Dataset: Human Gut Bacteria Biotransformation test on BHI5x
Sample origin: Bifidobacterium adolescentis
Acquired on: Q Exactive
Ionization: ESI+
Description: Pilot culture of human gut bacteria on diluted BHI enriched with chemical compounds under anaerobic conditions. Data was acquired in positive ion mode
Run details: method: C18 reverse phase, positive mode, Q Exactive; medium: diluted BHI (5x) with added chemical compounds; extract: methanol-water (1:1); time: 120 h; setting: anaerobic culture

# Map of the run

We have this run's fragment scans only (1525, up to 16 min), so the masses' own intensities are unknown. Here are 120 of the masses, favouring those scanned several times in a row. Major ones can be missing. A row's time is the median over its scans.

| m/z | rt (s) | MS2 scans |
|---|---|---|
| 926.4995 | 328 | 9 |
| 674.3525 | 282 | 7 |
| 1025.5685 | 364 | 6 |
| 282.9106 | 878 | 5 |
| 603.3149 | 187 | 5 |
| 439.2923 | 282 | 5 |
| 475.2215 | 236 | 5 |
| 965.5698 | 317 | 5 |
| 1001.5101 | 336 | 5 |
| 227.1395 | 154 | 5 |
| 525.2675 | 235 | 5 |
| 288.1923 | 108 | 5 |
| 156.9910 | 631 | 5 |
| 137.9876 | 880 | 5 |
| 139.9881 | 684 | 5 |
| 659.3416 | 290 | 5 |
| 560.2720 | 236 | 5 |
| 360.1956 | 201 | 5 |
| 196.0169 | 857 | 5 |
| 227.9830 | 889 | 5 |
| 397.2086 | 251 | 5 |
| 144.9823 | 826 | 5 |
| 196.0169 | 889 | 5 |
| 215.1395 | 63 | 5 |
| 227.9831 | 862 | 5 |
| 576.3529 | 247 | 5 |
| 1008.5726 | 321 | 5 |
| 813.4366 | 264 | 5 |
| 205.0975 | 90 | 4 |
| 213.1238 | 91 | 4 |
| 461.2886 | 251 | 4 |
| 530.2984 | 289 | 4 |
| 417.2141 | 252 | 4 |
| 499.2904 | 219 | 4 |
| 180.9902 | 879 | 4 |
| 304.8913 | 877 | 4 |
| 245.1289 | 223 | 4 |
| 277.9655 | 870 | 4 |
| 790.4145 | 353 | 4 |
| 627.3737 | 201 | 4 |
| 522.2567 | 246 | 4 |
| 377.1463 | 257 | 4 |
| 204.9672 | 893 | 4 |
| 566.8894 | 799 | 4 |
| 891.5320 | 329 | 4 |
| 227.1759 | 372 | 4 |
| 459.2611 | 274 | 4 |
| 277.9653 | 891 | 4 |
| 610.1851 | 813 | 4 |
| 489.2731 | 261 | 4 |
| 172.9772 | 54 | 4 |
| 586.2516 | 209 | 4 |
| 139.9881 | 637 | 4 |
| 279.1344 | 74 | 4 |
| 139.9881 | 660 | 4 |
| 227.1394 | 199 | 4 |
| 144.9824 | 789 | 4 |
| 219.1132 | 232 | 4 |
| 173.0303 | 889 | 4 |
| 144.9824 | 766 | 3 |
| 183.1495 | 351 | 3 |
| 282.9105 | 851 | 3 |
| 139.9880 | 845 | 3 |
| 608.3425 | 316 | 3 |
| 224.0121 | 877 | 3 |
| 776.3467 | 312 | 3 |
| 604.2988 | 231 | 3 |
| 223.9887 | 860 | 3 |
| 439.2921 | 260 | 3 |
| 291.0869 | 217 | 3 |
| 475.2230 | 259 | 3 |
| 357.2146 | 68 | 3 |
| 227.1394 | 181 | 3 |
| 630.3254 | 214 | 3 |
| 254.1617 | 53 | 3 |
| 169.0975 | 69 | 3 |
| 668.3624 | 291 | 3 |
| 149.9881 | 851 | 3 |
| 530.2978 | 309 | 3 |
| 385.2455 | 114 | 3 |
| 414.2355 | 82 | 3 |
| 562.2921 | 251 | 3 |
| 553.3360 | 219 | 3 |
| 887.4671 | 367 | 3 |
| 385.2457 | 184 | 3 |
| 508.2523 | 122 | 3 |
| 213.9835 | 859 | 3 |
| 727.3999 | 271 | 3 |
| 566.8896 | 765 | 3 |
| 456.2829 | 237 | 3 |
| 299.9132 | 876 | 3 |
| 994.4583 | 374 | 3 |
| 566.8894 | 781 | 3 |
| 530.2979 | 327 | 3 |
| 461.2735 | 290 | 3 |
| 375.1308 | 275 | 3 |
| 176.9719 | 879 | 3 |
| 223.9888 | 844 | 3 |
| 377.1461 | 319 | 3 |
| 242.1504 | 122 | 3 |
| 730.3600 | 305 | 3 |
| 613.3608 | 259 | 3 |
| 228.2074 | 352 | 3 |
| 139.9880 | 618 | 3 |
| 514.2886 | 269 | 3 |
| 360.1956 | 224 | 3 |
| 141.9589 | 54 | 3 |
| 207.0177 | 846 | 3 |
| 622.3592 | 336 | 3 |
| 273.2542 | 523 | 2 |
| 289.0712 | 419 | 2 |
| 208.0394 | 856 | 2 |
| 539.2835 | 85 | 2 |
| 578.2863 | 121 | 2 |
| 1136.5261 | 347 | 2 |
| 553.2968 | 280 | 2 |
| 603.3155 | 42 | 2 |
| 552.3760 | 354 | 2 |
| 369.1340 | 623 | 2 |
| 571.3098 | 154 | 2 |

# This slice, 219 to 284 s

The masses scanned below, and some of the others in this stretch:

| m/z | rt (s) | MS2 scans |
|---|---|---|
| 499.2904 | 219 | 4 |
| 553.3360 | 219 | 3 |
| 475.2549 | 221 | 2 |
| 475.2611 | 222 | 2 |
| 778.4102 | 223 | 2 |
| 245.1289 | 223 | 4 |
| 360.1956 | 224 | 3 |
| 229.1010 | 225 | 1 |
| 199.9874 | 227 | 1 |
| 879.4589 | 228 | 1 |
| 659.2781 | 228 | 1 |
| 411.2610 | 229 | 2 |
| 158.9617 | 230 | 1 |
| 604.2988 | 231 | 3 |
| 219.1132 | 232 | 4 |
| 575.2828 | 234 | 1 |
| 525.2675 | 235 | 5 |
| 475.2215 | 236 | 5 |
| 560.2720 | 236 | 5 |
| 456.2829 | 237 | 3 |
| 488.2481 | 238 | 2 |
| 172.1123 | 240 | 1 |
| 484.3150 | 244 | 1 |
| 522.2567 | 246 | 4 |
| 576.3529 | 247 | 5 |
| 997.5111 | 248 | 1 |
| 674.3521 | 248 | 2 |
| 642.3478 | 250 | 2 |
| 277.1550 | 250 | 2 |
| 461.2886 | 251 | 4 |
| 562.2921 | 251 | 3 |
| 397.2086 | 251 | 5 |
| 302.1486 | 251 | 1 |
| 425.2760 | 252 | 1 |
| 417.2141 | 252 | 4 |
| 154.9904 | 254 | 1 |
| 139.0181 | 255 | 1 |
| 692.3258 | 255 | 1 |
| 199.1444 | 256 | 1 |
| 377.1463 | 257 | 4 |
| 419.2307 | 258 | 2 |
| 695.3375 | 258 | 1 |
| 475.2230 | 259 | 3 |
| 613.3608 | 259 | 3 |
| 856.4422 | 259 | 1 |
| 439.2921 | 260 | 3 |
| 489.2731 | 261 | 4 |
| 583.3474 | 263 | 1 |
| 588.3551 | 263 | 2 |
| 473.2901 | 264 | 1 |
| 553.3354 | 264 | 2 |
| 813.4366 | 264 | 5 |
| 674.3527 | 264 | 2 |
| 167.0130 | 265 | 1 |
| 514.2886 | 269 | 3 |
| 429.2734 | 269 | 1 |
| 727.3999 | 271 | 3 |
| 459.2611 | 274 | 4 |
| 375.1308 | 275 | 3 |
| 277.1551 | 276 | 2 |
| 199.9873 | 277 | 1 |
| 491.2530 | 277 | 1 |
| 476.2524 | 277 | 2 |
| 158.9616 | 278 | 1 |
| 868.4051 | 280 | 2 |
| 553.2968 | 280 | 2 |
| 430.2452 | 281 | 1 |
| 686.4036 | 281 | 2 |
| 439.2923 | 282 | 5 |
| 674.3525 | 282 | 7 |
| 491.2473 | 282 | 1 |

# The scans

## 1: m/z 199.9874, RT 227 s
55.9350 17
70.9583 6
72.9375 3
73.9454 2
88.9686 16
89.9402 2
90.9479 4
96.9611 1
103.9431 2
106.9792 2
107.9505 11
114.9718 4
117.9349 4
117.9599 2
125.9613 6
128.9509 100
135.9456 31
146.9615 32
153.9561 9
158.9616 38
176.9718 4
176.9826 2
Reads as inorganic or metal-containing ion. (p = 0.80)

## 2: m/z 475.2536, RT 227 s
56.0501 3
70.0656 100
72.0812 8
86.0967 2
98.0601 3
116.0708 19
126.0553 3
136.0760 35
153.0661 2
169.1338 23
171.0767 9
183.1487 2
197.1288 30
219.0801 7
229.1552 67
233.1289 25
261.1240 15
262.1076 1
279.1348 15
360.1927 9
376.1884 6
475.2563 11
C22H36N4NaO6+; most likely C11H18N2O3 as [2M+Na]+. No structure assigned. (p = 0.85). Likely class: Carboxylic acids and derivatives. This ion alone may not settle the call.
Fragment ions:
m/z 70.0656 C4H8N+
m/z 72.0812 C4H10N+
m/z 116.0708 C5H10NO2+
m/z 136.0760 C8H10NO+
m/z 169.1338 C9H17N2O+
m/z 171.0767 C7H11N2O3+
m/z 197.1288 C10H17N2O2+
m/z 219.0801 C16H11O+
m/z 229.1552 C11H21N2O3+
m/z 233.1289 C13H17N2O2+
m/z 261.1240 C14H17N2O3+
m/z 279.1348 C14H19N2O4+
m/z 360.1927 C19H26N3O4+
m/z 475.2563 precursor

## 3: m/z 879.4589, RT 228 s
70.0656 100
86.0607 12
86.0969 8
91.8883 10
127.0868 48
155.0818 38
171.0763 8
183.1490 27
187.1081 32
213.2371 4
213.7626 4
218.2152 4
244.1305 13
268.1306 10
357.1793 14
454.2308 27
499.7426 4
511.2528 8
Best ion formula, uncertain: C39H63N10O13+. (p = 0.66).
Fragment ions:
m/z 70.0656 C4H8N+
m/z 86.0607 C4H8NO+
m/z 86.0969 C5H12N+
m/z 127.0868 C6H11N2O+
m/z 155.0818 C7H11N2O2+
m/z 171.0763 C7H11N2O3+
m/z 183.1490 C10H19N2O+
m/z 187.1081 C8H15N2O3+
m/z 268.1306 C13H14N7+
m/z 357.1793 C16H21N8O2+

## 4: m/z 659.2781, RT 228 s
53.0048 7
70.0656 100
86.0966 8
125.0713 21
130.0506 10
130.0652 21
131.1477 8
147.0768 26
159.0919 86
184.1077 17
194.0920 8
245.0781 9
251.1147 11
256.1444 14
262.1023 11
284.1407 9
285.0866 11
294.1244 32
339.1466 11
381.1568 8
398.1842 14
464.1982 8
[M+H]+ of C29H38N8O10; probably NC(=O)CCC(NC(=O)C(CC(=O)O)NC(=O)C(Cc1c[nH]c2ccccc12)NC(=O)C1CCCN1C(=O)C(N)CC(N)=O)C(=O)O or a near isomer. (p = 0.73). Likely class: Polypeptides.
Fragment ions:
m/z 70.0656 C4H8N+
m/z 86.0966 C5H12N+
m/z 125.0713 C6H9N2O+
m/z 130.0506 C5H8NO3+
m/z 130.0652 C9H8N+
m/z 147.0768 C5H11N2O3+
m/z 159.0919 C10H11N2+
m/z 184.1077 C8H14N3O2+
m/z 194.0920 C9H12N3O2+
m/z 251.1147 C11H15N4O3+
m/z 256.1444 C15H18N3O+
m/z 262.1023 C7H14N6O5+•
m/z 285.0866 C15H13N2O4+
m/z 294.1244 C17H16N3O2+
m/z 339.1466 C18H19N4O3+
m/z 381.1568 C20H21N4O4+
m/z 398.1842 C22H26N2O5+•

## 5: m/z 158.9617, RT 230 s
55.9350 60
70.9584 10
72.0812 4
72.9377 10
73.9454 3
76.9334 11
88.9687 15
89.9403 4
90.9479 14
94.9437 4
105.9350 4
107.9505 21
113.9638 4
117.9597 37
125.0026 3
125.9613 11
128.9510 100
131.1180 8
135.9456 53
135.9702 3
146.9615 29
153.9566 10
Reads as salt cluster ion. (p = 0.80)

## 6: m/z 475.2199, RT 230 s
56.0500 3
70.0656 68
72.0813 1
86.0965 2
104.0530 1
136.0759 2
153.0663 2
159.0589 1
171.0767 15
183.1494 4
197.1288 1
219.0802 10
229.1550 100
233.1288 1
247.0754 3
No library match. Formula candidates: C23H31N4O7+ 0.23. By mass alone: 171.0767 C7H11N2O3+, 70.0656 C4H8N+. Commonly read as 70.0656 (proline immonium), though other structures fit.

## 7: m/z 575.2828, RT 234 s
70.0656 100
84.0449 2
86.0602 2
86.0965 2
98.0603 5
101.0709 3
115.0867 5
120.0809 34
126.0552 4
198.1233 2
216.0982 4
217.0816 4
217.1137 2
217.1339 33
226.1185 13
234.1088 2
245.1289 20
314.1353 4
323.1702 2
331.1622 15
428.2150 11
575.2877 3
[M+H]+ of C27H38N6O8; a weak lead is NC(=O)CCC(NC(=O)C1CCCN1C(=O)C1CCCN1C(=O)C(N)Cc1ccccc1)C(=O)NC(CO)C(=O)O or something close to it. (p = 0.53). Likely class: Polypeptides.
Structure candidates for C27H38N6O8 [M+H]+, most likely first:
NC(=O)CCC(NC(=O)C1CCCN1C(=O)C1CCCN1C(=O)C(N)Cc1ccccc1)C(=O)NC(CO)C(=O)O 44%
something else 56%
Fragment ions:
m/z 70.0656 C4H8N+
m/z 98.0603 C5H8NO+
m/z 115.0867 C5H11N2O+
m/z 120.0809 C8H10N+
m/z 216.0982 C8H14N3O4+
m/z 217.1339 C13H17N2O+
m/z 226.1185 C10H16N3O3+
m/z 245.1289 C14H17N2O2+
m/z 331.1622 C13H23N4O6+
m/z 428.2150 C18H30N5O7+
m/z 575.2877 precursor

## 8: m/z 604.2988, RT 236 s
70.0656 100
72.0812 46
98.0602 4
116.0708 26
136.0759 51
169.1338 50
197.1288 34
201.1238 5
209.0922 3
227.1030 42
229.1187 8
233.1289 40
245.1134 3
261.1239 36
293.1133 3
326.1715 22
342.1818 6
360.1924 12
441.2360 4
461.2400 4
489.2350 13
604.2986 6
[M+H]+ of C29H41N5O9; a weak lead is beta-casochemotide-1, CC(C)C(NC(=O)C1CCCN1C(=O)C(N)Cc1ccc(O)cc1)C(=O)NC(CCC(=O)O)C(=O)N1CCCC1C(=O)O or something close to it. (p = 0.52).
Fragment ions:
m/z 70.0656 C4H8N+
m/z 72.0812 C4H10N+
m/z 116.0708 C5H10NO2+
m/z 136.0759 C8H10NO+
m/z 169.1338 C9H17N2O+
m/z 197.1288 C10H17N2O2+
m/z 201.1238 C9H17N2O3+
m/z 227.1030 C10H15N2O4+
m/z 229.1187 C10H17N2O4+
m/z 233.1289 C13H17N2O2+
m/z 261.1239 C14H17N2O3+
m/z 326.1715 C15H24N3O5+
m/z 342.1818 C19H24N3O3+
m/z 360.1924 C19H26N3O4+
m/z 489.2350 C24H33N4O7+
m/z 604.2986 precursor

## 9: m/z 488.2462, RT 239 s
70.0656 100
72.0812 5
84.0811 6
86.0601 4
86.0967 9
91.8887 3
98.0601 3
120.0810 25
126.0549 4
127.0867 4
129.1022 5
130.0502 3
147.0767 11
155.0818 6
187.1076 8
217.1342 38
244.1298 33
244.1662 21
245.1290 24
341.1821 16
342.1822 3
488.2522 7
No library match. Formula: undetermined. By mass alone: 155.0818 C7H11N2O2+, 147.0767 C5H11N2O3+, 129.1022 C6H13N2O+, 120.0810 C8H10N+, 86.0967 C5H12N+, 84.0811 C5H10N+, 70.0656 C4H8N+. Commonly read as 120.0810 (phenylalanine immonium), 70.0656 (proline immonium), though other structures fit.

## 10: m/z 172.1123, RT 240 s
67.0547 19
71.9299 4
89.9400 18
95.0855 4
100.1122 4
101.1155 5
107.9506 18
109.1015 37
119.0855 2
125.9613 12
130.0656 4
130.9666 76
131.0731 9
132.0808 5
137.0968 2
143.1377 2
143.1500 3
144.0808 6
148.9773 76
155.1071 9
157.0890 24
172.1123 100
Best ion formula, uncertain: C12H14N+. This spectrum alone may not be enough to confirm it. Much of the strong signal is not assigned to this ion.

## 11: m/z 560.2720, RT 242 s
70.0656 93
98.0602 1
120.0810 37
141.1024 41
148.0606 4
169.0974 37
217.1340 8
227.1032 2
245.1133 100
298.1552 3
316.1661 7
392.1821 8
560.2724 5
[M+H]+ of C27H37N5O8; probably CC(N)C(=O)N1CCCC1C(=O)NC(Cc1ccccc1)C(=O)N1CCCC1C(=O)NC(CCC(=O)O)C(=O)O or a near isomer. (p = 0.75). Likely class: Polypeptides.
Fragment ions:
m/z 70.0656 C4H8N+
m/z 120.0810 C8H10N+
m/z 141.1024 C7H13N2O+
m/z 169.0974 C8H13N2O2+
m/z 217.1340 C13H17N2O+
m/z 245.1133 C10H17N2O5+
m/z 316.1661 C17H22N3O3+
m/z 392.1821 C19H26N3O6+
m/z 560.2724 precursor

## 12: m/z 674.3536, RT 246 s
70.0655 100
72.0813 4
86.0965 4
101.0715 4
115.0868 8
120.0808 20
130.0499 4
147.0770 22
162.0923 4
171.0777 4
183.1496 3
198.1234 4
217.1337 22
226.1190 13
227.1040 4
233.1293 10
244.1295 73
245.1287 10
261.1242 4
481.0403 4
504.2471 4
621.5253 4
[M+H]+ of C32H47N7O9; a weak lead is CC(N)C(=O)NC(C(=O)N1CCCC1C(=O)NC(Cc1ccc(O)cc1)C(=O)N1CCCC1C(=O)NC(CCC(N)=O)C(=O)O)C(C)C or something close to it. (p = 0.52). Likely class: Carboxylic acids and derivatives.
Structure candidates for C32H47N7O9 [M+H]+, most likely first:
CC(N)C(=O)NC(C(=O)N1CCCC1C(=O)NC(Cc1ccc(O)cc1)C(=O)N1CCCC1C(=O)NC(CCC(N)=O)C(=O)O)C(C)C 45%
something else 55%
Fragment ions:
m/z 70.0655 C4H8N+
m/z 86.0965 C5H12N+
m/z 115.0868 C5H11N2O+
m/z 120.0808 C8H10N+
m/z 130.0499 C5H8NO3+
m/z 147.0770 C5H11N2O3+
m/z 217.1337 C13H17N2O+
m/z 226.1190 C10H16N3O3+
m/z 227.1040 C11H11N6+
m/z 233.1293 C13H17N2O2+
m/z 244.1295 C10H18N3O4+
m/z 245.1287 C14H17N2O2+
m/z 261.1242 C14H17N2O3+

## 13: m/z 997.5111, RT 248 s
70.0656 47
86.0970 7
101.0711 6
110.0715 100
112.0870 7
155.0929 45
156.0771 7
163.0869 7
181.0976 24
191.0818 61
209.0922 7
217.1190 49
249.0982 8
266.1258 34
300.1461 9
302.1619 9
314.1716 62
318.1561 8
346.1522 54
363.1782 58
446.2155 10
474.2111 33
Best ion formula, uncertain: C46H69N12O13+. (p = 0.76).
Fragment ions:
m/z 70.0656 C4H8N+
m/z 86.0970 C5H12N+
m/z 101.0711 C4H9N2O+
m/z 110.0715 C5H8N3+
m/z 112.0870 C5H10N3+
m/z 155.0929 C6H11N4O+
m/z 156.0771 C6H10N3O2+
m/z 163.0869 C9H11N2O+
m/z 181.0976 C9H13N2O2+
m/z 191.0818 C10H11N2O2+
m/z 209.0922 C10H13N2O3+
m/z 266.1258 C11H16N5O3+
m/z 300.1461 C15H18N5O2+
m/z 302.1619 C15H20N5O2+
m/z 314.1716 C14H24N3O5+
m/z 363.1782 C16H23N6O4+
m/z 446.2155 C20H28N7O5+
m/z 474.2111 C21H28N7O6+

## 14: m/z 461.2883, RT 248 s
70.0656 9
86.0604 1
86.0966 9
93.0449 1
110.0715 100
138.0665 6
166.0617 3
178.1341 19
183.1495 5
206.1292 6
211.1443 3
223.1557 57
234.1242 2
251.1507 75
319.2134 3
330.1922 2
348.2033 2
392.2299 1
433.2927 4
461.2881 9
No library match. Formula candidates: C23H37N6O4+ 0.20. By mass alone: 138.0665 C6H8N3O+, 110.0715 C5H8N3+, 86.0966 C5H12N+, 70.0656 C4H8N+. Commonly read as 110.0715 (histidine immonium), though other structures fit.

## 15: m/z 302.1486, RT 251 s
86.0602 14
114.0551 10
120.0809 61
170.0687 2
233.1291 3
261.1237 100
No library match. Formula: undetermined. By mass alone: 120.0809 C8H10N+, 114.0551 C5H8NO2+, 86.0602 C4H8NO+. Commonly read as 120.0809 (phenylalanine immonium), though other structures fit.

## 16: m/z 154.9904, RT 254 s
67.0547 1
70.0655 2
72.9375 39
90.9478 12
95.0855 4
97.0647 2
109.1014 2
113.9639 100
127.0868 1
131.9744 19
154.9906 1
Reads as inorganic or metal-containing ion. (p = 0.80)

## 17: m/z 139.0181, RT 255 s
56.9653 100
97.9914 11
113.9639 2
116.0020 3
Reads as calcium adduct ion (CaC4H7N2O+). A better scan would help confirm this. (p = 0.90)

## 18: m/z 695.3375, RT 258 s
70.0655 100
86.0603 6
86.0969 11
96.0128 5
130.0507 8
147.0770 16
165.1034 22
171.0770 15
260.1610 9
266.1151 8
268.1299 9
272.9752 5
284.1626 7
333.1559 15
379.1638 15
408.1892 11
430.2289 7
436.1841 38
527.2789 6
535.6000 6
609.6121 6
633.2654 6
Best ion formula, uncertain: C30H47N8O11+. (p = 0.72).
Fragment ions:
m/z 70.0655 C4H8N+
m/z 86.0603 C4H8NO+
m/z 86.0969 C5H12N+
m/z 130.0507 C5H8NO3+
m/z 147.0770 C5H11N2O3+
m/z 165.1034 C9H13N2O+
m/z 171.0770 C7H11N2O3+
m/z 260.1610 C11H22N3O4+
m/z 266.1151 C13H12N7+
m/z 284.1626 C14H18N7+
m/z 379.1638 C18H19N8O2+
m/z 408.1892 C18H26N5O6+
m/z 430.2289 C17H36NO11+
m/z 436.1841 C19H26N5O7+
m/z 527.2789 C18H39N8O10+

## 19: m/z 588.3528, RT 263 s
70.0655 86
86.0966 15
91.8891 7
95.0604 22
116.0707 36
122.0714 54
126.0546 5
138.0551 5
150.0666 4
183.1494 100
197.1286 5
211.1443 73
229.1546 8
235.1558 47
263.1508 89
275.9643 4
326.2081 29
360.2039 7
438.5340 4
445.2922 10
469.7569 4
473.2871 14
Best ion formula, uncertain: C29H46N7O6+. A better scan would help confirm this. (p = 0.68).
Fragment ions:
m/z 70.0655 C4H8N+
m/z 86.0966 C5H12N+
m/z 95.0604 C5H7N2+
m/z 116.0707 C5H10NO2+
m/z 122.0714 C6H8N3+
m/z 126.0546 C6H8NO2+
m/z 138.0551 C7H8NO2+
m/z 150.0666 C7H8N3O+
m/z 183.1494 C10H19N2O+
m/z 197.1286 C10H17N2O2+
m/z 211.1443 C11H19N2O2+
m/z 229.1546 C11H21N2O3+
m/z 235.1558 C12H19N4O+
m/z 263.1508 C13H19N4O2+
m/z 326.2081 C16H28N3O4+
m/z 360.2039 C18H26N5O3+
m/z 445.2922 C23H37N6O3+
m/z 473.2871 C24H37N6O4+

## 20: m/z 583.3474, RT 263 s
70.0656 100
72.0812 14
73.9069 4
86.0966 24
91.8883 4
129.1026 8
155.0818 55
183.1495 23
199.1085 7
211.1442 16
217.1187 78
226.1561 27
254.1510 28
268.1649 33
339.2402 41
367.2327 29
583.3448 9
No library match. Formula: undetermined. By mass alone: 155.0818 C7H11N2O2+, 129.1026 C6H13N2O+, 86.0966 C5H12N+, 72.0812 C4H10N+, 70.0656 C4H8N+. Commonly read as 86.0966 (leucine or isoleucine immonium), 70.0656 (proline immonium), though other structures fit.

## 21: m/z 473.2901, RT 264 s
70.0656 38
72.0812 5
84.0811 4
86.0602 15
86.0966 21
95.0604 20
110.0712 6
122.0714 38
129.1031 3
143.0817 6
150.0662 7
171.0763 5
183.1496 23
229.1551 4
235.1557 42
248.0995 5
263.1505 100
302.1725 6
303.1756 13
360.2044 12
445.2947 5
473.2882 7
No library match. Formula: undetermined. By mass alone: 171.0763 C7H11N2O3+, 143.0817 C6H11N2O2+, 122.0714 C6H8N3+, 110.0712 C5H8N3+, 95.0604 C5H7N2+, 86.0966 C5H12N+, 86.0602 C4H8NO+, 72.0812 C4H10N+, 70.0656 C4H8N+. Commonly read as 86.0966 (leucine or isoleucine immonium), 70.0656 (proline immonium), though other structures fit.

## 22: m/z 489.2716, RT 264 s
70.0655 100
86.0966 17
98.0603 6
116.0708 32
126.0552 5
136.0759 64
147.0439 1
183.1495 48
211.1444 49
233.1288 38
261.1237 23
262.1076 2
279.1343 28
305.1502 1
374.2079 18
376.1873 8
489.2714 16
[M+H]+ of C25H36N4O6; a weak lead is CC(C)CC(N)C(=O)N1CCCC1C(=O)NC(Cc1ccc(O)cc1)C(=O)N1CCCC1C(=O)O or something close to it. (p = 0.67).
Fragment ions:
m/z 70.0655 C4H8N+
m/z 86.0966 C5H12N+
m/z 98.0603 C5H8NO+
m/z 116.0708 C5H10NO2+
m/z 126.0552 C6H8NO2+
m/z 136.0759 C8H10NO+
m/z 183.1495 C10H19N2O+
m/z 211.1444 C11H19N2O2+
m/z 233.1288 C13H17N2O2+
m/z 261.1237 C14H17N2O3+
m/z 279.1343 C14H19N2O4+
m/z 374.2079 C20H28N3O4+
m/z 376.1873 C19H26N3O5+
m/z 489.2714 precursor

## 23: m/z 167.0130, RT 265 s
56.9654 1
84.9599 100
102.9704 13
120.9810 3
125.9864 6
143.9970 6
Reads as calcium adduct ion (CaC5H7N2O2+). (p = 0.89)

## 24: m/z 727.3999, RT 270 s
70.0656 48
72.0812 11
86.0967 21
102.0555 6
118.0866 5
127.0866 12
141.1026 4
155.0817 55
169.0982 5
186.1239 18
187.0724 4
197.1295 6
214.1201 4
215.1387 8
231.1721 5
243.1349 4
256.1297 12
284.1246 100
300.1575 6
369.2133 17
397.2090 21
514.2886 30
Best ion formula, uncertain: C32H55N8O11+. (p = 0.64).
Fragment ions:
m/z 70.0656 C4H8N+
m/z 72.0812 C4H10N+
m/z 86.0967 C5H12N+
m/z 102.0555 C4H8NO2+
m/z 118.0866 C5H12NO2+
m/z 127.0866 C6H11N2O+
m/z 141.1026 C7H13N2O+
m/z 155.0817 C7H11N2O2+
m/z 169.0982 C8H13N2O2+
m/z 186.1239 C8H16N3O2+
m/z 197.1295 C10H17N2O2+
m/z 215.1387 C10H19N2O3+
m/z 256.1297 C11H18N3O4+
m/z 284.1246 C12H18N3O5+
m/z 300.1575 C14H18N7O+
m/z 514.2886 C23H40N5O8+

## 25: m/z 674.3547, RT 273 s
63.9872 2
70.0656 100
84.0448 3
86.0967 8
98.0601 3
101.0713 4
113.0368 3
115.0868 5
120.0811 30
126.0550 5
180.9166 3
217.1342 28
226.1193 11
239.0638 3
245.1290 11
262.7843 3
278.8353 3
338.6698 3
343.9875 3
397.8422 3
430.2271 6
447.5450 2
[M+H]+ of C32H47N7O9; a weak lead is CC(C)C(NC(=O)C(CO)NC(=O)C(CCC(N)=O)NC(=O)C1CCCN1C(=O)C1CCCN1C(=O)C(N)Cc1ccccc1)C(=O)O or something close to it. (p = 0.69). Likely class: Polypeptides.
Fragment ions:
m/z 70.0656 C4H8N+
m/z 86.0967 C5H12N+
m/z 101.0713 C4H9N2O+
m/z 115.0868 C5H11N2O+
m/z 120.0811 C8H10N+
m/z 126.0550 C6H8NO2+
m/z 217.1342 C13H17N2O+
m/z 226.1193 C10H16N3O3+
m/z 245.1290 C14H17N2O2+
m/z 430.2271 C13H32N7O9+

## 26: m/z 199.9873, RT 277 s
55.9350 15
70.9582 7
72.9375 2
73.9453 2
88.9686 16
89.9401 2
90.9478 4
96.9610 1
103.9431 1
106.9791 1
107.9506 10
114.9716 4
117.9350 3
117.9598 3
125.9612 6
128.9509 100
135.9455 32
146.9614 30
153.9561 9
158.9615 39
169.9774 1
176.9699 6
Reads as inorganic or metal-containing ion. (p = 0.80)

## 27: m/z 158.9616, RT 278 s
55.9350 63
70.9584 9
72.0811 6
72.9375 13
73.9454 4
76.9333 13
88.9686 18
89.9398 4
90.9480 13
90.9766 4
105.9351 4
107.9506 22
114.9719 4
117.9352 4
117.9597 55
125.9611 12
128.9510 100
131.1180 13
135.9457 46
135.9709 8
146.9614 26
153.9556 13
Reads as salt cluster ion. (p = 0.80)

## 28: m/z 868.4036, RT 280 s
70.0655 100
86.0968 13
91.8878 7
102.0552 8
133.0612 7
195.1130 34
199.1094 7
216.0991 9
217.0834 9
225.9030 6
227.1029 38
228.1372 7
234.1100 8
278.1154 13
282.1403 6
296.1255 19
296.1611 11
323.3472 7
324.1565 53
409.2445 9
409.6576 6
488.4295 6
C37H58N9O15+; most likely C37H57N9O15 as [M+H]+. No structure assigned. (p = 0.85).
Fragment ions:
m/z 70.0655 C4H8N+
m/z 86.0968 C5H12N+
m/z 102.0552 C4H8NO2+
m/z 133.0612 C4H9N2O3+
m/z 195.1130 C10H15N2O2+
m/z 217.0834 C9H9N6O+
m/z 227.1029 C10H15N2O4+
m/z 234.1100 C9H12N7O+
m/z 278.1154 C14H12N7+
m/z 296.1611 C14H22N3O4+

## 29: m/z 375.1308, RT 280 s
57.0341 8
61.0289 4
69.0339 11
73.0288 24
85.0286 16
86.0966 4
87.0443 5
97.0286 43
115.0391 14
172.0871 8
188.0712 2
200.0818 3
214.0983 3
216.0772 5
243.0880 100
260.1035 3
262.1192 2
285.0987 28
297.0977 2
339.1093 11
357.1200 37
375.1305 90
C17H19N4O6+; most likely C17H18N4O6 as [M+H]+. No structure assigned. (p = 0.99). Likely class: Pteridines and derivatives.
Fragment ions:
m/z 57.0341 C3H5O+
m/z 69.0339 C4H5O+
m/z 73.0288 C3H5O2+
m/z 85.0286 C4H5O2+
m/z 87.0443 C4H7O2+
m/z 97.0286 C5H5O2+
m/z 115.0391 C5H7O3+
m/z 172.0871 C10H10N3+
m/z 216.0772 C11H10N3O2+
m/z 243.0880 C12H11N4O2+
m/z 285.0987 C14H13N4O3+
m/z 339.1093 C17H15N4O4+
m/z 357.1200 C17H17N4O5+
m/z 375.1305 precursor

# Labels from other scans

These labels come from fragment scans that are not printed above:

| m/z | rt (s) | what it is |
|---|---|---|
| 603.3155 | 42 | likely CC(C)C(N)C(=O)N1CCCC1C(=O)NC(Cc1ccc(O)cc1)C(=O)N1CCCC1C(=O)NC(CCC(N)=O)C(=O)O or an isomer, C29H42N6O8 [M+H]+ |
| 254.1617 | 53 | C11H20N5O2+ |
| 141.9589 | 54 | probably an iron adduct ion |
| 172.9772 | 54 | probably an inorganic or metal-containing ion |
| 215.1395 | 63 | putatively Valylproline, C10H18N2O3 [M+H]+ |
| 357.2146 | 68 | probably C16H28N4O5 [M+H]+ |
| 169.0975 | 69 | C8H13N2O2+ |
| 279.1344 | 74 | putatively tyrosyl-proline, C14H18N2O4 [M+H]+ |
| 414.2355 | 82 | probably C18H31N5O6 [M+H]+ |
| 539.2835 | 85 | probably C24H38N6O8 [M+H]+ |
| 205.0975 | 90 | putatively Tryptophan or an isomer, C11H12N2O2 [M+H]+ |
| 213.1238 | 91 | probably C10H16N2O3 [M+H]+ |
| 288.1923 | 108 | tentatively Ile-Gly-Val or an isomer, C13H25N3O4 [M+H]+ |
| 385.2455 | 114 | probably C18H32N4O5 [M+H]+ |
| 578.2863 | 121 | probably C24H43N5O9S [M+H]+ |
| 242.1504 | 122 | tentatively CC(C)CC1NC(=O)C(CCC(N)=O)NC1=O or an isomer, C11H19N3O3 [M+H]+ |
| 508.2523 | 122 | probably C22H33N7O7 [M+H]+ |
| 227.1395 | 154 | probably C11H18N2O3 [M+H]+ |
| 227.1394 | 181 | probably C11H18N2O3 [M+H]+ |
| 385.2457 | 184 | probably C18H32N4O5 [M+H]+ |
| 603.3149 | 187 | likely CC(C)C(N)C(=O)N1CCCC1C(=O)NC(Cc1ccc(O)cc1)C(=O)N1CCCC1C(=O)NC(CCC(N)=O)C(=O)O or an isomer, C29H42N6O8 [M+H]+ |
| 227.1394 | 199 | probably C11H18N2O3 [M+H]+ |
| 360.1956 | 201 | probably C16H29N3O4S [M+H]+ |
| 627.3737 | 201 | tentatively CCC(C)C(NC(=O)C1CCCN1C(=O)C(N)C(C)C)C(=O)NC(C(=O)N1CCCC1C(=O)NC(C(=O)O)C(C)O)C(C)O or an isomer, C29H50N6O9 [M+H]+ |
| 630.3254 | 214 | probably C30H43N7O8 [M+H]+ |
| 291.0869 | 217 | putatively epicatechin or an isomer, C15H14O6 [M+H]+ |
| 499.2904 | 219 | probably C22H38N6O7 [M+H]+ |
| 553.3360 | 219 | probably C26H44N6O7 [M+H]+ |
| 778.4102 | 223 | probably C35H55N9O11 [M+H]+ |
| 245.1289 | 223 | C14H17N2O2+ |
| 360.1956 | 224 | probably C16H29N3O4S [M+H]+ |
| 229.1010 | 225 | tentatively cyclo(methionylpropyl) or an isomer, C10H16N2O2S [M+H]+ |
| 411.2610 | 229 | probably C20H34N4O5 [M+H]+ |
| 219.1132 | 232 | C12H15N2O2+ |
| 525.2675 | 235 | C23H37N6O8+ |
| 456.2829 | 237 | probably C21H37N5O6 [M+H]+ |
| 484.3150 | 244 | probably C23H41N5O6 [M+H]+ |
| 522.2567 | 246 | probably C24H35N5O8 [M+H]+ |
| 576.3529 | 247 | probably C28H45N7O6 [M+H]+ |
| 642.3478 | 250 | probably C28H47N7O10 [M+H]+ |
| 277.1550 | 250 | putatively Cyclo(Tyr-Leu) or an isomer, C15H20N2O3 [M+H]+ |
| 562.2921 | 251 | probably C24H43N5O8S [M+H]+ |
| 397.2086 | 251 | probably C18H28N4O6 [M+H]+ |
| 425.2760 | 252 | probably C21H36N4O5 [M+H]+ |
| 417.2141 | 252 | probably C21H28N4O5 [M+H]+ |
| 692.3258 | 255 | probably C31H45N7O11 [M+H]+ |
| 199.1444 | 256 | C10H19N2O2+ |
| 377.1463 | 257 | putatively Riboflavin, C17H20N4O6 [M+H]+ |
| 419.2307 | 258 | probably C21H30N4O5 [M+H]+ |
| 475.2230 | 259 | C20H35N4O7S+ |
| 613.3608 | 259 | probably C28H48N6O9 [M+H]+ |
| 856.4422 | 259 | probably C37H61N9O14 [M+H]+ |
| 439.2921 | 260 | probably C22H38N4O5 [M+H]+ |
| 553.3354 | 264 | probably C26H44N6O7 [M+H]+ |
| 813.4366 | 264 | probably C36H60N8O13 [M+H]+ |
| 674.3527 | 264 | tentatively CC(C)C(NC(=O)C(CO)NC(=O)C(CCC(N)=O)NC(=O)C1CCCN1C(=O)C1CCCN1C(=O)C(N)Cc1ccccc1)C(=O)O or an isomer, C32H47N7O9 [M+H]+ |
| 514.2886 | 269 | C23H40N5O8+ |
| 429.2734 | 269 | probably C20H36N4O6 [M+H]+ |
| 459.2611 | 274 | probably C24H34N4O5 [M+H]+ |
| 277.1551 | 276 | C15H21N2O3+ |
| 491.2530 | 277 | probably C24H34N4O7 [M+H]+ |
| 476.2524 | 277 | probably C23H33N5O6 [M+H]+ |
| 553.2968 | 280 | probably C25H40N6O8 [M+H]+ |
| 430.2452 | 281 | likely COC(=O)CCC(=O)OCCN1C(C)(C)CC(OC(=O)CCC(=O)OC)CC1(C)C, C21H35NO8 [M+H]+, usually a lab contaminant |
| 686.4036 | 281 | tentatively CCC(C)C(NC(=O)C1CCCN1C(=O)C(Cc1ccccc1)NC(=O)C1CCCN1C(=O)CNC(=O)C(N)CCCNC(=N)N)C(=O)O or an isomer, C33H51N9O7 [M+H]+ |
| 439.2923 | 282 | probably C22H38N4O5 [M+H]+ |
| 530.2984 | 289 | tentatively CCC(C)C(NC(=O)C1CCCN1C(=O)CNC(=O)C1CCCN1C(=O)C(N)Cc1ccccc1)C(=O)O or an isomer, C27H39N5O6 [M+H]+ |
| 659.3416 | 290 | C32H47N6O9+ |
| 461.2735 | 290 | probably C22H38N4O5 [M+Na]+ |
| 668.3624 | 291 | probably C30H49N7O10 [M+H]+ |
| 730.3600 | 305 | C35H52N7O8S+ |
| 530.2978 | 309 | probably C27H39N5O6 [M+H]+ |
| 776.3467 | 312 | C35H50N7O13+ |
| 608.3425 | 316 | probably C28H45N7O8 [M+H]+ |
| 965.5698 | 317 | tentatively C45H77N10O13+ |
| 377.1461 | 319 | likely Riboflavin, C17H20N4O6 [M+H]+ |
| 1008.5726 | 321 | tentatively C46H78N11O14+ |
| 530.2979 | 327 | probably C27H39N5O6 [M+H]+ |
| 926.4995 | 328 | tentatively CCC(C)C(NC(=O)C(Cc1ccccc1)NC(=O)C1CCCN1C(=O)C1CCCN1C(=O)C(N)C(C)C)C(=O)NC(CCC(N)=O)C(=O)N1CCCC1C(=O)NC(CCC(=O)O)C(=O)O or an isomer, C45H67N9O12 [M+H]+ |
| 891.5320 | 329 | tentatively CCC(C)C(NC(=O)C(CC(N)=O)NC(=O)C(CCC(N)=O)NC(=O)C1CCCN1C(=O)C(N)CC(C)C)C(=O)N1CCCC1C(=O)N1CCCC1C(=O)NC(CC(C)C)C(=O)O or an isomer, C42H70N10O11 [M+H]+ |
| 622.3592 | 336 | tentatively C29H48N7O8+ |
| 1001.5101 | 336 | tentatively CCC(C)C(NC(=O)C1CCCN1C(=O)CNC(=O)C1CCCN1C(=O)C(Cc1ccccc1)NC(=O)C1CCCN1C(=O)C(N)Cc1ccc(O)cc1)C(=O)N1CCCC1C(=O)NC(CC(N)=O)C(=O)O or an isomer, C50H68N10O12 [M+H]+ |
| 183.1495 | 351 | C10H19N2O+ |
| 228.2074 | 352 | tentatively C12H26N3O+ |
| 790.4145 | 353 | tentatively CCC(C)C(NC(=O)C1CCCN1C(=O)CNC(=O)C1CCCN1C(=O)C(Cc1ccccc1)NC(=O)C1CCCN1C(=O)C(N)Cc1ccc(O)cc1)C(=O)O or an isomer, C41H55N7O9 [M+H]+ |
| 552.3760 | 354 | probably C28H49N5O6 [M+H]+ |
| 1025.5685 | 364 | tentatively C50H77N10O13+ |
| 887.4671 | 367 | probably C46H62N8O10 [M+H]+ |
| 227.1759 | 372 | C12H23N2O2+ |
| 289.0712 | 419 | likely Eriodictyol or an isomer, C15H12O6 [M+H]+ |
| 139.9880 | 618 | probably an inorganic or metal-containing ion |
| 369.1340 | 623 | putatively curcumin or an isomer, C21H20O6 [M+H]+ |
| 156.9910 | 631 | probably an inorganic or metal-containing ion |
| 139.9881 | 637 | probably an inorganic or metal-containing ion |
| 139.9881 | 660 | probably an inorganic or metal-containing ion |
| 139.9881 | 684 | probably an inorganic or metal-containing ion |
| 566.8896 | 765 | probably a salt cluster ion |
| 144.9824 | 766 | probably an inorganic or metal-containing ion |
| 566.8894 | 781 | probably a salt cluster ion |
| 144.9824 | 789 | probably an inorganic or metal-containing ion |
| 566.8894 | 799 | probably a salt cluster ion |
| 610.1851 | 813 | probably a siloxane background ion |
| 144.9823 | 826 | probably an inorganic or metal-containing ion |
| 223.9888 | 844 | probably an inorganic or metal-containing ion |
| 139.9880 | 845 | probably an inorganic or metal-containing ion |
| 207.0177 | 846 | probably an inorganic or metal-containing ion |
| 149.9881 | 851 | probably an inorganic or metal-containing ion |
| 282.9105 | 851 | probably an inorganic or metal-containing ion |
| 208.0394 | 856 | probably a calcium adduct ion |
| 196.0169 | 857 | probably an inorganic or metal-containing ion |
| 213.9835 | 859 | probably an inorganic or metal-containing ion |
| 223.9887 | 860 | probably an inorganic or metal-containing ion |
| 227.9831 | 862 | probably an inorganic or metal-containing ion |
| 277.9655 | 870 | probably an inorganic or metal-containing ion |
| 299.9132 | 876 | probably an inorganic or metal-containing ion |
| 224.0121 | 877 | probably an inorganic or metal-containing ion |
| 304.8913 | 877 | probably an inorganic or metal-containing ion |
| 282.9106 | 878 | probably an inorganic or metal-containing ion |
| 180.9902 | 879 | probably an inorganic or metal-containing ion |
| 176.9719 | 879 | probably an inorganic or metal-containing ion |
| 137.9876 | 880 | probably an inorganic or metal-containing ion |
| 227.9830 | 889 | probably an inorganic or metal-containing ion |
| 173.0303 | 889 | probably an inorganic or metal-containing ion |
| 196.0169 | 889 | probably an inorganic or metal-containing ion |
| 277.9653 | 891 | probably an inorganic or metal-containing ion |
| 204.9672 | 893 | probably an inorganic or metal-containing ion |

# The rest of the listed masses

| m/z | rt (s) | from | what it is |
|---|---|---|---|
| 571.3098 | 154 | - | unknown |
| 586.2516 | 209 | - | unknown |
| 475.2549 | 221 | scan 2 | probably C11H18N2O3 [2M+Na]+ |
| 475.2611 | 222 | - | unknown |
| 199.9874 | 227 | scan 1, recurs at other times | probably an inorganic or metal-containing ion (perhaps background, or a peak's tail) |
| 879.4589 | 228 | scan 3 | tentatively C39H63N10O13+ |
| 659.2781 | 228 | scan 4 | likely NC(=O)CCC(NC(=O)C(CC(=O)O)NC(=O)C(Cc1c[nH]c2ccccc12)NC(=O)C1CCCN1C(=O)C(N)CC(N)=O)C(=O)O or an isomer, C29H38N8O10 [M+H]+ |
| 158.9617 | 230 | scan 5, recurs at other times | probably a salt cluster ion (perhaps background, or a peak's tail) |
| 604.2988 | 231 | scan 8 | tentatively beta-casochemotide-1 or an isomer, C29H41N5O9 [M+H]+ |
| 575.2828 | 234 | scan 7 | tentatively NC(=O)CCC(NC(=O)C1CCCN1C(=O)C1CCCN1C(=O)C(N)Cc1ccccc1)C(=O)NC(CO)C(=O)O or an isomer, C27H38N6O8 [M+H]+ |
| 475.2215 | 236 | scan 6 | unknown |
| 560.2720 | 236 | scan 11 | likely CC(N)C(=O)N1CCCC1C(=O)NC(Cc1ccccc1)C(=O)N1CCCC1C(=O)NC(CCC(=O)O)C(=O)O or an isomer, C27H37N5O8 [M+H]+ |
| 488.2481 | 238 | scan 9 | unknown |
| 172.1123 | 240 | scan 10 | tentatively C12H14N+ (the spectrum may be mixed) |
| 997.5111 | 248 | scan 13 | tentatively C46H69N12O13+ |
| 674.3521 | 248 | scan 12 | tentatively CC(N)C(=O)NC(C(=O)N1CCCC1C(=O)NC(Cc1ccc(O)cc1)C(=O)N1CCCC1C(=O)NC(CCC(N)=O)C(=O)O)C(C)C or an isomer, C32H47N7O9 [M+H]+ |
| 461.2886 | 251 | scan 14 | unknown |
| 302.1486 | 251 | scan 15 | unknown |
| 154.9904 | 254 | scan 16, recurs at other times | probably an inorganic or metal-containing ion (perhaps background, or a peak's tail) |
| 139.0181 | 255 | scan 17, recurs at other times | probably a calcium adduct ion (perhaps background, or a peak's tail) |
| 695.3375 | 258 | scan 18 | tentatively C30H47N8O11+ |
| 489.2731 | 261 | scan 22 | tentatively CC(C)CC(N)C(=O)N1CCCC1C(=O)NC(Cc1ccc(O)cc1)C(=O)N1CCCC1C(=O)O or an isomer, C25H36N4O6 [M+H]+ |
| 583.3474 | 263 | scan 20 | unknown |
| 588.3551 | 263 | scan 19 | tentatively C29H46N7O6+ |
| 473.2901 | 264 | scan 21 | unknown |
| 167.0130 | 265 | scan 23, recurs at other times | probably a calcium adduct ion (perhaps background, or a peak's tail) |
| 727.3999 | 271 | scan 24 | tentatively C32H55N8O11+ |
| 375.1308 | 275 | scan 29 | probably C17H18N4O6 [M+H]+ |
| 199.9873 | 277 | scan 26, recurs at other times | probably an inorganic or metal-containing ion (perhaps background, or a peak's tail) |
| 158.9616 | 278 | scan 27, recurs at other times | probably a salt cluster ion (perhaps background, or a peak's tail) |
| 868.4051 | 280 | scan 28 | probably C37H57N9O15 [M+H]+ |
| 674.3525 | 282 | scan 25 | tentatively CC(C)C(NC(=O)C(CO)NC(=O)C(CCC(N)=O)NC(=O)C1CCCN1C(=O)C1CCCN1C(=O)C(N)Cc1ccccc1)C(=O)O or an isomer, C32H47N7O9 [M+H]+ |
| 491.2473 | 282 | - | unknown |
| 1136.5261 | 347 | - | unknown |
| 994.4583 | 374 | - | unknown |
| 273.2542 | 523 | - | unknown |